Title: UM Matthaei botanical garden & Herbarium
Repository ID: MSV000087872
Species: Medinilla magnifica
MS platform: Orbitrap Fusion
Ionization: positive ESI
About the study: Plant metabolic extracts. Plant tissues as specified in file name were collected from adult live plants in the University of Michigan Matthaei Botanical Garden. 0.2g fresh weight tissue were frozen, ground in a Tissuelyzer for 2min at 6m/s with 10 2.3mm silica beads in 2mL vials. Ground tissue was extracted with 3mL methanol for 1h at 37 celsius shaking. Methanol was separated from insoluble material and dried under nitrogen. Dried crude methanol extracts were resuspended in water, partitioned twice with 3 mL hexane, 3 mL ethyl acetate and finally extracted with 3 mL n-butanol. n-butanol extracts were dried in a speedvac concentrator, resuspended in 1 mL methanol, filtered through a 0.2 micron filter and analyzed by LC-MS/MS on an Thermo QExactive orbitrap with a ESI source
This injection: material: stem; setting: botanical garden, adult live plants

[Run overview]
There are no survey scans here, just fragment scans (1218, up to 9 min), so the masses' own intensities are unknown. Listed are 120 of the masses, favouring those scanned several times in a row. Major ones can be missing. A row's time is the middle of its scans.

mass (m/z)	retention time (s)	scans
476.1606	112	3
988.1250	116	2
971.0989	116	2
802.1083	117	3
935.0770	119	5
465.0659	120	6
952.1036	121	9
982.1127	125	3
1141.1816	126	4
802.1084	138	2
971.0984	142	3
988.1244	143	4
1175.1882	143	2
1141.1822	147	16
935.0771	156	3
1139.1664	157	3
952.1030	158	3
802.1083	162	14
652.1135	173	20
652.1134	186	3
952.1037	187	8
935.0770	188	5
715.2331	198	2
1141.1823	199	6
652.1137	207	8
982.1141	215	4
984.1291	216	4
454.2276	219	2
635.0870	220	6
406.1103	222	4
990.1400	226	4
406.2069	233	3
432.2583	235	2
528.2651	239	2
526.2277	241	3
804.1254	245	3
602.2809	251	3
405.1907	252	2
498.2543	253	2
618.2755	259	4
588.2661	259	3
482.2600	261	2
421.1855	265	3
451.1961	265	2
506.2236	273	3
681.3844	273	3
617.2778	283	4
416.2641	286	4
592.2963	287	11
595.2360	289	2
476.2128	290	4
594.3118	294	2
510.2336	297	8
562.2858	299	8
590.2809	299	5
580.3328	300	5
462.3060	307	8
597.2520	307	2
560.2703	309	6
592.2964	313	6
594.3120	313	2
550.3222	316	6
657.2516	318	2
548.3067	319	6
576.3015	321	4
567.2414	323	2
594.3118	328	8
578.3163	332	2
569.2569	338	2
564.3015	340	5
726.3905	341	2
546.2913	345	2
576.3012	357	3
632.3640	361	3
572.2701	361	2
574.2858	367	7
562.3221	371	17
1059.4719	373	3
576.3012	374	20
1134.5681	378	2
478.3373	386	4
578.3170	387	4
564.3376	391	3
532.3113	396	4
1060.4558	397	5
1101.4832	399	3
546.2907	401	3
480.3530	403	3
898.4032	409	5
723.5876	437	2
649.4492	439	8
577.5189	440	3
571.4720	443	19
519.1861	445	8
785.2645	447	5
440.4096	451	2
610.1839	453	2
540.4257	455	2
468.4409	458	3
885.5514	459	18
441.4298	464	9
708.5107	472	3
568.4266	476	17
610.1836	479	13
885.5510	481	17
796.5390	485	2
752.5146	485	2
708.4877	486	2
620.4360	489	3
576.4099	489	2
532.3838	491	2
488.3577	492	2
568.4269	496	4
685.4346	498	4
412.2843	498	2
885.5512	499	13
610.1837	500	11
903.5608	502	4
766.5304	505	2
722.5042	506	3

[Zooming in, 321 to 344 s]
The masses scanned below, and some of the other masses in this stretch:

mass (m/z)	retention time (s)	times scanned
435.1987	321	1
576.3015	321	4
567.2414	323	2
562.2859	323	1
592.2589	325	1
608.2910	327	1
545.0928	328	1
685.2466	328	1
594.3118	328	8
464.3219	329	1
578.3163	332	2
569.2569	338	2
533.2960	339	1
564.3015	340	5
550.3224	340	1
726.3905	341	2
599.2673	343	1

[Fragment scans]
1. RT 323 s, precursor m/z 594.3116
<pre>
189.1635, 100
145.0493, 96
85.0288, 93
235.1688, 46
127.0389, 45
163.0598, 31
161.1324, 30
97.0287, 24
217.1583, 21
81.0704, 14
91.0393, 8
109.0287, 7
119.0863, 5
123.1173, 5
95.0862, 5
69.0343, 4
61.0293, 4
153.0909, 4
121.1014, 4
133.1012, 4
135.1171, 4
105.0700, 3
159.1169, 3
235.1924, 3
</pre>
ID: Assigned product ions: 235.1688 C15H23O2+, 189.1635 C14H21+, 145.0493 C6H9O4+, 85.0288 C4H5O2+. Ion C27H48NO13+, likely [M+NH4]+ of C27H44O13; structure open. Estimated probability 0.98. Class: Prenol lipids.

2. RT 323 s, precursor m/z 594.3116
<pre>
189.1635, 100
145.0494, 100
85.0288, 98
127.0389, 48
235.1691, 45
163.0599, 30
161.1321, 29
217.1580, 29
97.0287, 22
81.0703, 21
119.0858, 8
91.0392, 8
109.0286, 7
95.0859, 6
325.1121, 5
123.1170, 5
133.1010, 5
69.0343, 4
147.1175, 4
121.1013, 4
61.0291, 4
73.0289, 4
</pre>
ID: Assigned ions: 235.1691 C15H23O2+, 189.1635 C14H21+, 163.0599 C6H11O5+, 145.0494 C6H9O4+, 127.0389 C6H7O3+, 85.0288 C4H5O2+. Ion C27H48NO13+, likely [M+NH4]+ of C27H44O13; structure open. Estimated probability 0.98.

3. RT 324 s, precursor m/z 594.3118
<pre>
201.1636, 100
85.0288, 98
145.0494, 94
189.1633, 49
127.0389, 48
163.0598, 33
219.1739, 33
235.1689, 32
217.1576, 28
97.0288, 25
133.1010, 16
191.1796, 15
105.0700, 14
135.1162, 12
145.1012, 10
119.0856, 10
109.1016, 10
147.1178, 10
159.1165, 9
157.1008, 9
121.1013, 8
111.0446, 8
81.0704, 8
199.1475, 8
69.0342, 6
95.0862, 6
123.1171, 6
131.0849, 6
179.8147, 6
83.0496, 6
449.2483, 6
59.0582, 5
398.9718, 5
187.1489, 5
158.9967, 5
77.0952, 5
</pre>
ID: Assigned product ions: 201.1636 C15H21+, 189.1633 C14H21+, 163.0598 C6H11O5+, 145.0494 C6H9O4+, 127.0389 C6H7O3+, 85.0288 C4H5O2+. Ion C27H48NO13+, likely [M+NH4]+ of C27H44O13; structure open. Estimated probability 0.99.

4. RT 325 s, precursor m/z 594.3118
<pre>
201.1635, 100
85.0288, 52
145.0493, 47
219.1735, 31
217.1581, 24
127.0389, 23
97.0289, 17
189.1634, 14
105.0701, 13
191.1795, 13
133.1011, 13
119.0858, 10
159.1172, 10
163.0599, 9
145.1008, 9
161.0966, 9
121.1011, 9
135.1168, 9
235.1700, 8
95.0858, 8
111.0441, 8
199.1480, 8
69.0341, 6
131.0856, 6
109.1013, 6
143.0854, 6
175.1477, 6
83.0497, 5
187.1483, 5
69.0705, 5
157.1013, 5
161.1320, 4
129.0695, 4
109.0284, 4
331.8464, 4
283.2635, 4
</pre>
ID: Fragments: 201.1635 C15H21+, 85.0288 C4H5O2+. Ion C27H48NO13+, likely [M+NH4]+ of C27H44O13; structure open. Estimated probability 0.99.

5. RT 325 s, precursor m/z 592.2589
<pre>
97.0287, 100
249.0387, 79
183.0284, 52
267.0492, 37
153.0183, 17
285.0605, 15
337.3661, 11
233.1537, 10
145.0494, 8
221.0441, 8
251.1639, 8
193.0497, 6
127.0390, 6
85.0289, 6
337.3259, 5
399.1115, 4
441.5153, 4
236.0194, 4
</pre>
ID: Peaks explained: 249.0387 C12H9O6+, 97.0287 C5H5O2+. Ion C26H42NO14+, likely [M+NH4]+ of C26H38O14; structure open. Estimated probability 0.80.

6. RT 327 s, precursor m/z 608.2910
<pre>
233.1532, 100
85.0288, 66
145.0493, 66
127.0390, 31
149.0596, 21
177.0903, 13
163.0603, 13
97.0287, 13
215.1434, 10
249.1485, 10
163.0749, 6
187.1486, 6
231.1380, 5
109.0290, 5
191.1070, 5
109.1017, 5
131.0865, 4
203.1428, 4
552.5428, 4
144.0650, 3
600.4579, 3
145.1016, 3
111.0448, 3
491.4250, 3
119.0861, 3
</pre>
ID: Fragment formulas: 233.1532 C15H21O2+, 145.0493 C6H9O4+, 127.0390 C6H7O3+, 85.0288 C4H5O2+. Ion C27H46NO14+, likely [M+NH4]+ of C27H42O14; structure open. Estimated probability 0.74.
Structure candidates for C27H42O14 [M+NH4]+, most likely first: 14% CC(C)c1cccc(C(C)C)c1OC(=O)OCCOC1OC(CO)C(OC2OC(CO)C(O)C(O)C2O)C(O)C1O | 4% CC(C)c1cccc(C(C)C)c1OC(=O)OCCOC1C(O)C(CO)OC(OC2C(CO)OC(O)C(O)C2O)C1O | 82% something else

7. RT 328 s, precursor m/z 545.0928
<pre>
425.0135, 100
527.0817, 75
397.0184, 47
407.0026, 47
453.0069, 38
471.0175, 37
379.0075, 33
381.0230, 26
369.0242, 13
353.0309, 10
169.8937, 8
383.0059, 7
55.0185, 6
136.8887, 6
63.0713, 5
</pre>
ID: Losses from the precursor: H2O to 527.0817. Tentative composition C25H21O14+. This ion alone may not settle the call. Estimated probability 0.58.

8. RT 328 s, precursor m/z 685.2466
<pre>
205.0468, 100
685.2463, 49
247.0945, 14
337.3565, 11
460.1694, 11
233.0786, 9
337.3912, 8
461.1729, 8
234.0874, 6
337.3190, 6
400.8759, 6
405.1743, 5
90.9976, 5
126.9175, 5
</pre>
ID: Assigned ions: 247.0945 C12H16NaO4+, 205.0468 C9H10NaO4+. Ion C33H42NaO14+, likely [M+Na]+ of C33H42O14; structure open. Estimated probability 0.71.

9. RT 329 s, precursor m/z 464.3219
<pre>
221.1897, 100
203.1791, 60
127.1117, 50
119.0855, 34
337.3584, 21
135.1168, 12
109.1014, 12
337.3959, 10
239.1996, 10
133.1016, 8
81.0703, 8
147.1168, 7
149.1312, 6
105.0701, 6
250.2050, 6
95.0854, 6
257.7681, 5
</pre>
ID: Fragment formulas: 221.1897 C15H25O+, 203.1791 C15H23+, 127.1117 C8H15O+. Ion C23H46NO8+, likely [M+NH4]+ of C23H42O8; structure open. Estimated probability 0.89.

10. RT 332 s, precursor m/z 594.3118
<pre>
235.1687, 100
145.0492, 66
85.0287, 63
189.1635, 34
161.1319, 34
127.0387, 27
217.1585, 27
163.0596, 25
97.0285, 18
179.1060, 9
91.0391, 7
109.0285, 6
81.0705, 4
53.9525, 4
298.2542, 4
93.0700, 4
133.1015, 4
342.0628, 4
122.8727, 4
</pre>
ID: Assigned product ions: 235.1687 C15H23O2+, 189.1635 C14H21+, 145.0492 C6H9O4+, 85.0287 C4H5O2+. Ion C27H48NO13+, likely [M+NH4]+ of C27H44O13; structure open. Estimated probability 0.99.

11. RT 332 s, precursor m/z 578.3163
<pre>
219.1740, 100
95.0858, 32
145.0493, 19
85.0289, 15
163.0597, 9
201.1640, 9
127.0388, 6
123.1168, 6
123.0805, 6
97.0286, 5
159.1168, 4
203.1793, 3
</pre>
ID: Peaks explained: 219.1740 C15H23O+, 95.0858 C7H11+. Ion C27H48NO12+, likely [M+NH4]+ of C27H44O12; structure open. Estimated probability 0.98.

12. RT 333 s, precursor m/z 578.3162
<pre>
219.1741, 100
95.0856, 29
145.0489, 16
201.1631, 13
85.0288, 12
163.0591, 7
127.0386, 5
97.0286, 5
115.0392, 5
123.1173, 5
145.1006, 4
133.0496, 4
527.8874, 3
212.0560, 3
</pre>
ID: Fragment formulas: 219.1741 C15H23O+, 201.1631 C15H21+, 145.0489 C6H9O4+, 127.0386 C6H7O3+, 95.0856 C7H11+, 85.0288 C4H5O2+. Ion C27H48NO12+, likely [M+NH4]+ of C27H44O12; structure open. Estimated probability 0.99.

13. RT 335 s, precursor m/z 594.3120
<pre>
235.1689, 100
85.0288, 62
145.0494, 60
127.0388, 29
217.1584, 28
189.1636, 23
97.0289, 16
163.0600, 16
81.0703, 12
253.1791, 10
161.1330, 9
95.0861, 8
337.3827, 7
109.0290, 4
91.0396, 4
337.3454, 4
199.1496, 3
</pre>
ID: Fragment formulas: 235.1689 C15H23O2+, 85.0288 C4H5O2+. Ion C27H48NO13+, likely [M+NH4]+ of C27H44O13; structure open. Estimated probability 0.99.

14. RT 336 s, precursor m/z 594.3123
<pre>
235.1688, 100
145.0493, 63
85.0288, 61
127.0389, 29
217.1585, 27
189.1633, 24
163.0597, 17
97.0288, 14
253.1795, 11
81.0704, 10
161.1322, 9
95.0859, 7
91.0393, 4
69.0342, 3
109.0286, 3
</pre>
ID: Assigned product ions: 235.1688 C15H23O2+, 145.0493 C6H9O4+, 85.0288 C4H5O2+. Ion C27H48NO13+, likely [M+NH4]+ of C27H44O13; structure open. Estimated probability 0.99.

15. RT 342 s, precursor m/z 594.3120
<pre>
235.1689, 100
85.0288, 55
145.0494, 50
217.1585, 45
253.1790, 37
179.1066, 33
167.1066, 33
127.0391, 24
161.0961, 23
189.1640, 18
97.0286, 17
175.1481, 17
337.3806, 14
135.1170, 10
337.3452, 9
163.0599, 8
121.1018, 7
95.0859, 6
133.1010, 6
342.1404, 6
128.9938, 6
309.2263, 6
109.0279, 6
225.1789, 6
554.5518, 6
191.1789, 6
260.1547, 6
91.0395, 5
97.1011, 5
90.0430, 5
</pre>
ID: Ion C27H48NO13+, likely [M+NH4]+ of C27H44O13; structure open. Estimated probability 0.95.

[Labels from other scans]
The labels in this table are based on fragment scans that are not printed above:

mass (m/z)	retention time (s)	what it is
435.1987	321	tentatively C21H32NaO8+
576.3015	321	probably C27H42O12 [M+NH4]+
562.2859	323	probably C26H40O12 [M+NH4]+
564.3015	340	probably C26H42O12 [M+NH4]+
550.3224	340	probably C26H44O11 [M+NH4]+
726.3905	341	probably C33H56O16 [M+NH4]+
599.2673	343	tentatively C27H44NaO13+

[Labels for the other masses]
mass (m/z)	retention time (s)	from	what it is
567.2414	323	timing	probably [M+Na]+ of the molecule that gives 562.2859 (C26H40O12)
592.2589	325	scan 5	probably C26H38O14 [M+NH4]+
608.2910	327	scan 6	probably C27H42O14 [M+NH4]+
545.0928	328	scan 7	tentatively C25H21O14+
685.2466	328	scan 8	probably C33H42O14 [M+Na]+
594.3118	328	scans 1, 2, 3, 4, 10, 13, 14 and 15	probably C27H44O13 [M+NH4]+
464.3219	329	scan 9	probably C23H42O8 [M+NH4]+
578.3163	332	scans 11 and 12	probably C27H44O12 [M+NH4]+
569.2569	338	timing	probably [M+Na]+ of the molecule that gives 564.3015 (C26H42O12)
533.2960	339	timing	probably [M+H]+ of the molecule that gives 550.3224 (C26H44O11)

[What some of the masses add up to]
- At 323 s, 2 masses probably come from one molecule, C26H40O12: 562.2859 [M+NH4]+ and 567.2414 [M+Na]+.
- At 340 s, 2 masses probably come from one molecule, C26H42O12: 564.3015 [M+NH4]+ and 569.2569 [M+Na]+.
- At 340 s, 2 masses probably come from one molecule, C26H44O11: 550.3224 [M+NH4]+ and 533.2960 [M+H]+.